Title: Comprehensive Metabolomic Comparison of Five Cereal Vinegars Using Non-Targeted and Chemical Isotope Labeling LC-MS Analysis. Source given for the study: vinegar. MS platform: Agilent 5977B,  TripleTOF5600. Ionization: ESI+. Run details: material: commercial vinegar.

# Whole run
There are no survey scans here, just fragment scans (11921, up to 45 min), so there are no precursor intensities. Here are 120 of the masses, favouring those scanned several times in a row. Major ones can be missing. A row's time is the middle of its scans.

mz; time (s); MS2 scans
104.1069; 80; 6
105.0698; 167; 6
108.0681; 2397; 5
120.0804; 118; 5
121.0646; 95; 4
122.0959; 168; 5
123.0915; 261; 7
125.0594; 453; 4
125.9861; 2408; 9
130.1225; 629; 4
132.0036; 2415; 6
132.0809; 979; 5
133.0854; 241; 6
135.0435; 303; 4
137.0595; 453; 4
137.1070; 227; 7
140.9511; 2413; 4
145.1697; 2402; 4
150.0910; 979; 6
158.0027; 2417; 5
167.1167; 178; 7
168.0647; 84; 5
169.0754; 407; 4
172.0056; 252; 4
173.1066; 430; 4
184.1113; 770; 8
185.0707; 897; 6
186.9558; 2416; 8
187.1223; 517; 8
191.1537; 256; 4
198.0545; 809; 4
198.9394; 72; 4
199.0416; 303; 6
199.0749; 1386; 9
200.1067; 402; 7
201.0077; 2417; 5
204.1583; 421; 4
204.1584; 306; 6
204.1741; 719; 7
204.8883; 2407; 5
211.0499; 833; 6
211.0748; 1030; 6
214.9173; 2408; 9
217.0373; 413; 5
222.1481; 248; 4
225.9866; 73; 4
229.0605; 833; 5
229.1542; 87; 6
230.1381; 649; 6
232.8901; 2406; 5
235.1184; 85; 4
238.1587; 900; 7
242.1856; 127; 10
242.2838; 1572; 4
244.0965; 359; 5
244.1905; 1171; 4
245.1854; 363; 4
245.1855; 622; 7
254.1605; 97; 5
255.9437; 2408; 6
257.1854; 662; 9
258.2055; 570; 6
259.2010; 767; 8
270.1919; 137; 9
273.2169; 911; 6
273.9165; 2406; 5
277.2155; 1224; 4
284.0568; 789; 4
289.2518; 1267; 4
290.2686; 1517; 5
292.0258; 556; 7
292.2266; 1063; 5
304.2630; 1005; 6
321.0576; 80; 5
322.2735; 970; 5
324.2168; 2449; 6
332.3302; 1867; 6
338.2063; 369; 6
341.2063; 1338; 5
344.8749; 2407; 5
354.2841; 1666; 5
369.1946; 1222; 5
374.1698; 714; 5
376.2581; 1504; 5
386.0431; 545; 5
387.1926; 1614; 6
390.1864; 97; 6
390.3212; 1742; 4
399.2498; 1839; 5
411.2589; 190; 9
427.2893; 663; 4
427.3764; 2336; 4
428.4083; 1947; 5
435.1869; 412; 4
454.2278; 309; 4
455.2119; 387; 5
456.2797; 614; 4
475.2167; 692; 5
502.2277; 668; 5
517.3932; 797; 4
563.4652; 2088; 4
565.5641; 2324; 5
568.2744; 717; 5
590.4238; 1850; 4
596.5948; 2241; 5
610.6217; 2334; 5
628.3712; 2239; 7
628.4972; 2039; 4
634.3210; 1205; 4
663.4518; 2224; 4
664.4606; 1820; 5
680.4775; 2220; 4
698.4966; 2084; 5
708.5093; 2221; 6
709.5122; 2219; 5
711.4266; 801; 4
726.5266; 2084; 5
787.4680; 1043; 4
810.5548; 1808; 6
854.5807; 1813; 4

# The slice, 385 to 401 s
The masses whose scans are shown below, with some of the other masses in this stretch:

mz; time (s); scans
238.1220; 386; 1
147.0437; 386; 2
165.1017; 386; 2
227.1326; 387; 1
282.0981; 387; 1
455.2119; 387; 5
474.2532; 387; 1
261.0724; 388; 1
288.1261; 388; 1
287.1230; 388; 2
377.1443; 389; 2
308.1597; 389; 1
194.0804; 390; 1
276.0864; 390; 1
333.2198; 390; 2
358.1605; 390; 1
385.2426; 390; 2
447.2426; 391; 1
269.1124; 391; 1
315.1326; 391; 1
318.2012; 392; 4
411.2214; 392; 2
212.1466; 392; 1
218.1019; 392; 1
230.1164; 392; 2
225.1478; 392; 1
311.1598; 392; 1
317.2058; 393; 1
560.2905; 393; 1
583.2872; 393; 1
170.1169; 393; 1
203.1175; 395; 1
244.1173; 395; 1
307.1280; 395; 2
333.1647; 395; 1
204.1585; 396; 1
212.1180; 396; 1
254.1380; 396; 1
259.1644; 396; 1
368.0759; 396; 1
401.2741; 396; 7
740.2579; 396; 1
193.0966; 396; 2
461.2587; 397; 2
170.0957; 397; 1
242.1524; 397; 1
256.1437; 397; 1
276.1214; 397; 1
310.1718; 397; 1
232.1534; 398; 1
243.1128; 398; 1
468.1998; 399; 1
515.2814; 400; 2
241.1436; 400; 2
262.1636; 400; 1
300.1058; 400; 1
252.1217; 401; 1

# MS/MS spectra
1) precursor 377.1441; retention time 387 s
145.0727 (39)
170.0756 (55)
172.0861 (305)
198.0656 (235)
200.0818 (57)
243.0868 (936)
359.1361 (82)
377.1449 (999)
[M+H]+ of C17H20N4O6. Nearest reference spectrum Riboflavin, Cc1cc2nc3c(=O)[nH]c(=O)nc-3n(CC(O)C(O)C(O)CO)c2cc1C; the fit is partial, so an isomer is as likely. Class: Organoheterocyclic compounds > Pteridines and derivatives.
Peak assignments: 377.1449 precursor; 359.1361 C17H19N4O5+; 200.0818 C11H10N3O+; 198.0656 C11H8N3O+; 172.0861 C10H10N3+

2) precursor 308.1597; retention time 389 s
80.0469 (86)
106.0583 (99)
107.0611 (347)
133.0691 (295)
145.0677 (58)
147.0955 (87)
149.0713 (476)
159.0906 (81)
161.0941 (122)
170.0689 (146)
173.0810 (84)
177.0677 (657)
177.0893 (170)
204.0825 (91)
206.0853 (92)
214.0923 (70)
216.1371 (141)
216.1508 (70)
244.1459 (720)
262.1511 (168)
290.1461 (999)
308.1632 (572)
Mass differences fit CH2O2 + H2O to 244.1459.

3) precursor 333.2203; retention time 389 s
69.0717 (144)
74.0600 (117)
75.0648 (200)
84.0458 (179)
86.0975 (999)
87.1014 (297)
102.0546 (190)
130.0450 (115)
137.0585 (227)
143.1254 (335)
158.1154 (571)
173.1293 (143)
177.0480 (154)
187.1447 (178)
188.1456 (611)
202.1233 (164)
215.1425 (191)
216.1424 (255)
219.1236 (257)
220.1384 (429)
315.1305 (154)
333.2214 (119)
Fragments with one fitting formula: 102.0546 C4H8NO2+, 86.0975 C5H12N+, 74.0600 C3H8NO+. Possible markers: 86.0975 (leucine or isoleucine immonium).

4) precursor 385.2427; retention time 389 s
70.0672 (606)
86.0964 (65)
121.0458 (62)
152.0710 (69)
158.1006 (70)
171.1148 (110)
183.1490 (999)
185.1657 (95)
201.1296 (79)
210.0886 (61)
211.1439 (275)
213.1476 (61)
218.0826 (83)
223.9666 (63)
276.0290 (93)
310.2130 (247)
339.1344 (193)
C18H33N4O5+; most likely C18H32N4O5 as [M+H]+. No structure assigned. (p = 0.91).
Peak assignments: 310.2130 C16H28N3O3+; 211.1439 C11H19N2O2+; 185.1657 C10H21N2O+; 183.1490 C10H19N2O+; 152.0710 C8H10NO2+; 86.0964 C5H12N+
Candidates for C18H32N4O5 [M+H]+, with the chance of each: 0.07 CC(C)CC(NC(=O)C1CCCN1C(=O)OC(C)(C)C)C(=O)NCC(N)=O; 0.05 CC(C)CC(NC(=O)C1CCCN1)C(=O)NC(C(=O)NCC(=O)O)C(C)C (in silico); 0.03 CCC(C)C(NC(=O)C1CCCN1)C(=O)NC(C(=O)NCC(=O)O)C(C)C (in silico); 0.85 something else

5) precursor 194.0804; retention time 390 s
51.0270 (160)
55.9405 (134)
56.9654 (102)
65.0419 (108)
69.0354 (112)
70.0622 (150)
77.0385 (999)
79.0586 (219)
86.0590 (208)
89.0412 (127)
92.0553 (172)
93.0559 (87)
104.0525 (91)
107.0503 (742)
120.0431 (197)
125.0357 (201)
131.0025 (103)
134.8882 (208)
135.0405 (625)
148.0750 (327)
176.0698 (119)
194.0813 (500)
C10H12NO3+; most likely C10H11NO3 as [M+H]+. No structure assigned.

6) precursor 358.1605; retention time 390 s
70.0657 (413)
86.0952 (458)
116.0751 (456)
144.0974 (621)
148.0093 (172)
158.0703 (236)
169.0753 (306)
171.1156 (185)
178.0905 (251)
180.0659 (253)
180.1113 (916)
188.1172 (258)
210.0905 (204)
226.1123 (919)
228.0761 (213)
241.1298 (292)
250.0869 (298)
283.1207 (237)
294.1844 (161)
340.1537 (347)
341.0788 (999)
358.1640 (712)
Ion formula probably C15H24N3O7+. The call may need more than this one scan.

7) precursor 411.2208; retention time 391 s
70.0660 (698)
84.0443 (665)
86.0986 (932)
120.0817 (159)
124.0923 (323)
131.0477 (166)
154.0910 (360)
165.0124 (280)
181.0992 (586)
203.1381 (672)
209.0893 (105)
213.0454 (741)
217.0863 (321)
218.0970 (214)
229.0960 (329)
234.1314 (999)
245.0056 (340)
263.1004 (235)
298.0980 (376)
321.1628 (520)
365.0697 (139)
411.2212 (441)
Ion formula probably C19H31N4O6+. A better scan would help confirm this. (p = 0.90).
Peak assignments: 411.2212 precursor; 263.1004 C8H15N4O6+; 229.0960 C10H15NO5+•; 218.0970 C16H12N+; 217.0863 C13H13O3+; 203.1381 C9H19N2O3+; 131.0477 C7H5N3+•; 120.0817 C8H10N+; 84.0443 C4H6NO+; 70.0660 C4H8N+

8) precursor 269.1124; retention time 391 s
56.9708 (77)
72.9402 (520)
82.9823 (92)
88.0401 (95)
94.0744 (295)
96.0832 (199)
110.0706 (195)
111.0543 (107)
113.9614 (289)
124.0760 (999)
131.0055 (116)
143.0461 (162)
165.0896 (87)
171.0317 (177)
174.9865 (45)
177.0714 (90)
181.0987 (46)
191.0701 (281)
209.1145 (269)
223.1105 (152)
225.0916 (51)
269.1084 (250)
Ion formula probably C12H17N2O5+.

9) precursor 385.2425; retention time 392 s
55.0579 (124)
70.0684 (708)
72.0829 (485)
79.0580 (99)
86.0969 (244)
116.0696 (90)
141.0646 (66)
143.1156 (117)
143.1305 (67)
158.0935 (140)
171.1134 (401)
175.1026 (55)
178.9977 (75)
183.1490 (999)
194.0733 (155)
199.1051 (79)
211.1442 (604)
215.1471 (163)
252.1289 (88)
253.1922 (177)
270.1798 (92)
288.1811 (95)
C18H33N4O5+; most likely C18H32N4O5 as [M+H]+. No structure assigned. (p = 0.93).
Peak assignments: 288.1811 C14H26NO5+; 270.1798 C13H24N3O3+; 253.1922 C14H25N2O2+; 211.1442 C11H19N2O2+; 199.1051 C4H15N4O5+; 194.0733 C14H10O+•; 183.1490 C10H19N2O+; 171.1134 C8H15N2O2+; 158.0935 C6H12N3O2+; 86.0969 C5H12N+

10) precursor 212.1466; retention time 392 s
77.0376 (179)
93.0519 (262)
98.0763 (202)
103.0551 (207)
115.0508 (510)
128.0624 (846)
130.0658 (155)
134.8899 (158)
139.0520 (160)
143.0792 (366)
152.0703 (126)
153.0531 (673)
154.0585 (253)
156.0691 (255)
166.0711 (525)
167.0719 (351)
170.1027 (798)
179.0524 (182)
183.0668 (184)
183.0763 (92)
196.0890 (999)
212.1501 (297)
Unassigned.

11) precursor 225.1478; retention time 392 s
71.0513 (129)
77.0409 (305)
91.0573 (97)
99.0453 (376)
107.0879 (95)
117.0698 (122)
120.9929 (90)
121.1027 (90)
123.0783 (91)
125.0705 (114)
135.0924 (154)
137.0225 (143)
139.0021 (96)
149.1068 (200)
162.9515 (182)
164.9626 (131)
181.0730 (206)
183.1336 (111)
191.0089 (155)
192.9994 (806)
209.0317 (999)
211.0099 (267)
Ion formula probably C13H21O3+. Much of the strong signal is not assigned to this ion.

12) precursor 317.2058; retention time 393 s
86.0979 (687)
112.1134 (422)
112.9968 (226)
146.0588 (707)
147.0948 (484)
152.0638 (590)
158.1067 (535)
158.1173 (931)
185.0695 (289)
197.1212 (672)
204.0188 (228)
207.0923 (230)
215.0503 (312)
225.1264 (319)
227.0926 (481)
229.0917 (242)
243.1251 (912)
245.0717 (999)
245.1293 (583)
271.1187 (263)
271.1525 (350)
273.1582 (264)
Ion formula probably C15H29N2O5+. The call may need more than this one scan.

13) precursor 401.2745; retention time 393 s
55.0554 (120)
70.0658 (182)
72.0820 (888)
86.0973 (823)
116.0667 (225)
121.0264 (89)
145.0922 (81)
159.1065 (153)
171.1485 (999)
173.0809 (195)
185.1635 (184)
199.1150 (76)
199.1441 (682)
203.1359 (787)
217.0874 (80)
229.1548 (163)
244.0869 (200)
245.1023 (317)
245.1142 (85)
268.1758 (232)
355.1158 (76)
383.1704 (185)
C19H37N4O5+; most likely C19H36N4O5 as [M+H]+. No structure assigned. (p = 0.93).
Peak assignments: 245.1142 C10H17N2O5+; 245.1023 C9H15N3O5+•; 229.1548 C11H21N2O3+; 217.0874 C13H13O3+; 199.1441 C10H19N2O2+; 173.0809 C8H13O4+; 171.1485 C9H19N2O+; 86.0973 C5H12N+; 70.0658 C4H8N+; 55.0554 C4H7+
Candidates for C19H36N4O5 [M+H]+, with the chance of each: 0.13 CCC(C)C(NC(=O)C(NC(=O)C(N)C(C)C)C(C)C)C(=O)NC(C)C(=O)O; 0.06 CCC(C)C(NC(=O)C(C)NC(=O)C(NC(=O)C(N)C(C)C)C(C)C)C(=O)O (in silico); 0.05 CC(C)CC(NC(=O)C(C)NC(=O)C(NC(=O)C(N)C(C)C)C(C)C)C(=O)O (in silico); 0.76 something else

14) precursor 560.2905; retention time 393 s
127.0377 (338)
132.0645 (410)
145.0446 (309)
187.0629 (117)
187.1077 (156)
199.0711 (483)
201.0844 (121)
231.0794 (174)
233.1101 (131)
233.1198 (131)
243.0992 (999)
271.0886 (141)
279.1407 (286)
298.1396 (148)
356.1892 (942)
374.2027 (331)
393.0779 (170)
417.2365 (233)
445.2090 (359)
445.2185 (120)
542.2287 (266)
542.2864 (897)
Fragments with one fitting formula: 132.0645 C5H10NO3+.

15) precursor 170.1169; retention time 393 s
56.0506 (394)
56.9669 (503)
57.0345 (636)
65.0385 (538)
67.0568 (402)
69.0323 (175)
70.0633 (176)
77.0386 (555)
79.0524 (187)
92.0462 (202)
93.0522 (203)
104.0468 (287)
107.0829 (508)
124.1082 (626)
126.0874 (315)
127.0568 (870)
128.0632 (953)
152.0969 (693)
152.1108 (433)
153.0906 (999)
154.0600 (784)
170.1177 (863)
C9H16NO2+; most likely C9H15NO2 as [M+H]+. No structure assigned.

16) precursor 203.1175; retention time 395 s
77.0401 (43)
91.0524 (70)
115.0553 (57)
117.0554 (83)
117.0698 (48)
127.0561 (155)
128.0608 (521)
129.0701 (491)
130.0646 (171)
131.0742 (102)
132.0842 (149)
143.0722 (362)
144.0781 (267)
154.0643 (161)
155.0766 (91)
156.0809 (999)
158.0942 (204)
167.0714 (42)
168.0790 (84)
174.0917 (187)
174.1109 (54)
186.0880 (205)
C12H15N2O+; most likely C12H14N2O as [M+H]+. No structure assigned. (p = 0.98).
Peak assignments: 174.0917 C11H12NO+; 156.0809 C11H10N+; 154.0643 C11H8N+; 143.0722 C10H9N+•; 129.0701 C10H9+; 117.0698 C9H9+; 115.0553 C9H7+
Candidates for C12H14N2O [M+H]+, with the chance of each: 0.11 2,3,4,9-tetrahydro-1H-pyrido[3,4-b]indol-1-ylmethanol, OCC1NCCc2c1[nH]c1ccccc21; 0.89 something else

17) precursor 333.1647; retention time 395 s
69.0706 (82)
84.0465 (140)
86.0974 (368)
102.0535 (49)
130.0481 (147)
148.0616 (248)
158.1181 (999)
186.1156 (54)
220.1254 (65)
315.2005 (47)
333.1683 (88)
C14H25N2O7+; most likely C14H24N2O7 as [M+H]+. No structure assigned. (p = 0.98). Class: Polypeptides.
Peak assignments: 333.1683 precursor; 158.1181 C8H16NO2+; 148.0616 C5H10NO4+; 86.0974 C5H12N+; 69.0706 C5H9+
Candidates for C14H24N2O7 [M+H]+, with the chance of each: 0.20 CCC(C)C(NC(=O)C(C)O)C(=O)NC(CCC(=O)O)C(=O)O (in silico); 0.80 something else

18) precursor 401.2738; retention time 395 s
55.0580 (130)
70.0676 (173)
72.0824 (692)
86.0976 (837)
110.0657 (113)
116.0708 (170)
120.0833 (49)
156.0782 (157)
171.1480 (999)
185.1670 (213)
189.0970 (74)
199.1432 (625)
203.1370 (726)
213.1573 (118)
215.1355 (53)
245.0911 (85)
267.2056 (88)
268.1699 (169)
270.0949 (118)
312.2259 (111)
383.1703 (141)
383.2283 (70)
Composition C19H37N4O5+; not identified further. A better scan would help confirm this.

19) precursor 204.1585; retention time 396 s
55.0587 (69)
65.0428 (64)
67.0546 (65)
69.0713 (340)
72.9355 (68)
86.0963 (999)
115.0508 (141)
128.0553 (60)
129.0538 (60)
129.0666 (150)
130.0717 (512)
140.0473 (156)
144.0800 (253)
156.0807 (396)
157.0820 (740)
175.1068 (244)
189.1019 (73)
C10H22NO3+; most likely C10H21NO3 as [M+H]+. No structure assigned. Much of the strong signal is not assigned to this ion.

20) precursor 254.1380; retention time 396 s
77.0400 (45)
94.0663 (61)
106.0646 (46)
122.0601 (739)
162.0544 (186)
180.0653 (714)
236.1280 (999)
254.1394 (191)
C13H20NO4+; most likely C13H19NO4 as [M+H]+. No structure assigned. (p = 0.96).
Peak assignments: 254.1394 precursor; 236.1280 C13H18NO3+; 180.0653 C9H10NO3+; 122.0601 C7H8NO+; 106.0646 C7H8N+; 94.0663 C6H8N+

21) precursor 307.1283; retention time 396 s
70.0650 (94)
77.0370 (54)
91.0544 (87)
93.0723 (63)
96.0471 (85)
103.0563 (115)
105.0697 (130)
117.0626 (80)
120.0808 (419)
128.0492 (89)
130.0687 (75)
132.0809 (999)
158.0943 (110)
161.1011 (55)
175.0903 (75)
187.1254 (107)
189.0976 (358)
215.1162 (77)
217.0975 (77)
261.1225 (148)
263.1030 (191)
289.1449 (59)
Ion formula probably C15H19N2O5+. (p = 0.84).
Peak assignments: 263.1030 C13H15N2O4+; 261.1225 C14H17N2O3+; 217.0975 C12H13N2O2+; 132.0809 C9H10N+; 128.0492 C9H6N+; 120.0808 C8H10N+; 105.0697 C8H9+; 91.0544 C7H7+; 70.0650 C4H8N+

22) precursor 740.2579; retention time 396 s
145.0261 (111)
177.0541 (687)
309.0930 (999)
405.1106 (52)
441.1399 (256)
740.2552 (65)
C30H46NO20+; most likely C30H42O20 as [M+NH4]+. No structure assigned. (p = 0.99). Class: Cinnamic acids and derivatives.
Peak assignments: 740.2552 precursor; 441.1399 C20H25O11+; 405.1106 C27H17O4+; 309.0930 C22H13O2+; 177.0541 C10H9O3+
Candidates for C30H42O20 [M+NH4]+, with the chance of each: 0.14 COc1cc(C=CC(=O)OCC2OC(OC3C(OC4OCC(O)C(O)C4O)COC(OC(CO)C(O)C(O)C=O)C3O)C(O)C2O)ccc1O; 0.13 COc1cc(C=CC(=O)OCC2OC(OC3C(O)COC(OC4COC(O)C(O)C4O)C3O)C(OC3OCC(O)C(O)C3O)C2O)ccc1O; 0.07 COc1cc(C=CC(=O)OCC2OC(OC3C(O)COC(OC4COC(OC5COC(O)C(O)C5O)C(O)C4O)C3O)C(O)C2O)ccc1O; 0.03 COc1cc(C=CC(=O)OCC2OC(OC3C(OC4OCC(OC5OCC(O)C(O)C5O)C(O)C4O)COC(O)C3O)C(O)C2O)ccc1O; 0.63 something else

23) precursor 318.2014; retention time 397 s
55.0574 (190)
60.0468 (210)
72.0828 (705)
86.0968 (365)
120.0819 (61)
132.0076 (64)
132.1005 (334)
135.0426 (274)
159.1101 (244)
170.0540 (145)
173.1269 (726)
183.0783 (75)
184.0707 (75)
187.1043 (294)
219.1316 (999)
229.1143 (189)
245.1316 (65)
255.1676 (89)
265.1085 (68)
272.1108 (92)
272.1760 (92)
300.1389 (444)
Ion formula probably C14H28N3O5+. A better scan would help confirm this. Much of the strong signal is not assigned to this ion.

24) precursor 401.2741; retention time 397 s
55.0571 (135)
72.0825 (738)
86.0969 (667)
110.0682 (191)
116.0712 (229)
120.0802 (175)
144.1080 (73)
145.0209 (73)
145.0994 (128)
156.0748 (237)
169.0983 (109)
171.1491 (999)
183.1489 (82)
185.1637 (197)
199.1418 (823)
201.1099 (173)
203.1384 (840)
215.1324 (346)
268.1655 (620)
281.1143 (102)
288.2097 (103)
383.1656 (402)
C19H37N4O5+; most likely C19H36N4O5 as [M+H]+. No structure assigned. (p = 0.90).
Peak assignments: 268.1655 C13H22N3O3+; 203.1384 C9H19N2O3+; 185.1637 C10H21N2O+; 183.1489 C10H19N2O+; 171.1491 C9H19N2O+; 169.0983 C8H13N2O2+; 120.0802 C8H10N+; 116.0712 C5H10NO2+; 86.0969 C5H12N+
Candidates for C19H36N4O5 [M+H]+, with the chance of each: 0.14 CCC(C)C(NC(=O)C(NC(=O)C(N)C(C)C)C(C)C)C(=O)NC(C)C(=O)O; 0.86 something else

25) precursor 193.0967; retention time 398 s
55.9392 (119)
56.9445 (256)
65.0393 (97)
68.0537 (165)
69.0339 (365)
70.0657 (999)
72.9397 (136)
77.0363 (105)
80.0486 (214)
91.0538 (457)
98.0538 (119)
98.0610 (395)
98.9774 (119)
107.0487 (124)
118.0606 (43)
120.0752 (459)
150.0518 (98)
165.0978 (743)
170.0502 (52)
Composition C10H13N2O2+; not identified further. (p = 0.96).
Peak assignments: 107.0487 C7H7O+; 98.0610 C5H8NO+; 91.0538 C7H7+; 80.0486 C5H6N+; 70.0657 C4H8N+; 69.0339 C4H5O+; 65.0393 C5H5+

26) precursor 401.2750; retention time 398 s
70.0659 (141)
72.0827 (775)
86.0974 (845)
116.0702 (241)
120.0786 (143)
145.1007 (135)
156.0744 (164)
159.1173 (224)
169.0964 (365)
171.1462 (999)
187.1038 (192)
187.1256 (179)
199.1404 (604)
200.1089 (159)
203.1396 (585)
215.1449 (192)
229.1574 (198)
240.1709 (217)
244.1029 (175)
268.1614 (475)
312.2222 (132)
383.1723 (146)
Composition C19H37N4O5+; not identified further. A better scan would help confirm this.

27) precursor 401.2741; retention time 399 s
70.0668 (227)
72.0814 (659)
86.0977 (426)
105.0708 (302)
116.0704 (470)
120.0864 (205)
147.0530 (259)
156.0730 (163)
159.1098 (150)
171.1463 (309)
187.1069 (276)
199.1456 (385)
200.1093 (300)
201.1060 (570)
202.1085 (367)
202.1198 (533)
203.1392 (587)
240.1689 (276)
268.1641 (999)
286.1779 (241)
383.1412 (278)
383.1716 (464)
Ion formula probably C19H37N4O5+. (p = 0.57).
Peak assignments: 268.1641 C13H22N3O3+; 203.1392 C9H19N2O3+; 202.1198 C8H16N3O3+; 202.1085 C9H16NO4+; 199.1456 C10H19N2O2+; 187.1069 C8H15N2O3+; 116.0704 C5H10NO2+; 105.0708 C8H9+; 72.0814 C4H10N+
Candidates for C19H36N4O5 [M+H]+, with the chance of each: 0.29 CCC(C)C(NC(=O)C(NC(=O)C(N)C(C)C)C(C)C)C(=O)NC(C)C(=O)O; 0.07 CCC(C)C(NC(=O)C(NC(=O)C(N)C(C)C)C(C)C)C(=O)NCCC(=O)O; 0.64 something else

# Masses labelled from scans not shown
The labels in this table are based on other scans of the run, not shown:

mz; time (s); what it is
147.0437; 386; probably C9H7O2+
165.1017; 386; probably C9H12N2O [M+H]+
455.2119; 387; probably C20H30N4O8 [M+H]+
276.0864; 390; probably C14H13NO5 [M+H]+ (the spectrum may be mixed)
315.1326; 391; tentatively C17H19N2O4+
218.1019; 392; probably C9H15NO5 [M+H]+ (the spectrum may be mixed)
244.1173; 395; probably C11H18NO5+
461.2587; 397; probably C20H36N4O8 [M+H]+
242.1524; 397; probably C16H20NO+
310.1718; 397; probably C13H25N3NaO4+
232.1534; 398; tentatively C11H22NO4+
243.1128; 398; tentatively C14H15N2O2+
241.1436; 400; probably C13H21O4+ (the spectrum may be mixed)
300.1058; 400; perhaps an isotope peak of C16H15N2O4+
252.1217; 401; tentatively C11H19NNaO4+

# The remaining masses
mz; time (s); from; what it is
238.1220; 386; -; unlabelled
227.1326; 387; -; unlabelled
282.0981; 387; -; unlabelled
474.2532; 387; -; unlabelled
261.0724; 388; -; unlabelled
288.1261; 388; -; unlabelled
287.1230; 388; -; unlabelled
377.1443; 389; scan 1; tentatively Riboflavin or an isomer, C17H20N4O6 [M+H]+
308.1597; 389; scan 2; unlabelled
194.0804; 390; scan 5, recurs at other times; probably C10H11NO3 [M+H]+ (perhaps background, or a peak's tail)
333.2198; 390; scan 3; unlabelled
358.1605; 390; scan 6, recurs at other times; tentatively C15H24N3O7+ (perhaps background, or a peak's tail)
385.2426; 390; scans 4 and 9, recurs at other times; probably C18H32N4O5 [M+H]+ (perhaps background, or a peak's tail)
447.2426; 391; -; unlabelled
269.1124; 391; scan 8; tentatively C12H17N2O5+
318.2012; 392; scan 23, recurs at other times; tentatively C14H28N3O5+ (the spectrum may be mixed) (perhaps background, or a peak's tail)
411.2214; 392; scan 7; tentatively C19H31N4O6+
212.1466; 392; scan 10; unlabelled
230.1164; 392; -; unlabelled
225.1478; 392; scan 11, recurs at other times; tentatively C13H21O3+ (the spectrum may be mixed) (perhaps background, or a peak's tail)
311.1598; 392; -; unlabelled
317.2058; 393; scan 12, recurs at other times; tentatively C15H29N2O5+ (perhaps background, or a peak's tail)
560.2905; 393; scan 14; unlabelled
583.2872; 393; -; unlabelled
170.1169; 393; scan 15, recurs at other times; probably C9H15NO2 [M+H]+ (perhaps background, or a peak's tail)
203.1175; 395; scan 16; probably C12H14N2O [M+H]+
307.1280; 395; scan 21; tentatively C15H19N2O5+
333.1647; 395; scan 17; probably C14H24N2O7 [M+H]+
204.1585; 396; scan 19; probably C10H21NO3 [M+H]+ (the spectrum may be mixed)
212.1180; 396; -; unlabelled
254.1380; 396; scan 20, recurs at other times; probably C13H19NO4 [M+H]+ (perhaps background, or a peak's tail)
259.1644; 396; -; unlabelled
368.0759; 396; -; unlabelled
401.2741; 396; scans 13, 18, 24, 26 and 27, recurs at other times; probably C19H36N4O5 [M+H]+ (perhaps background, or a peak's tail)
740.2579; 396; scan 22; probably C30H42O20 [M+NH4]+
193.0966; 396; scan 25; C10H13N2O2+
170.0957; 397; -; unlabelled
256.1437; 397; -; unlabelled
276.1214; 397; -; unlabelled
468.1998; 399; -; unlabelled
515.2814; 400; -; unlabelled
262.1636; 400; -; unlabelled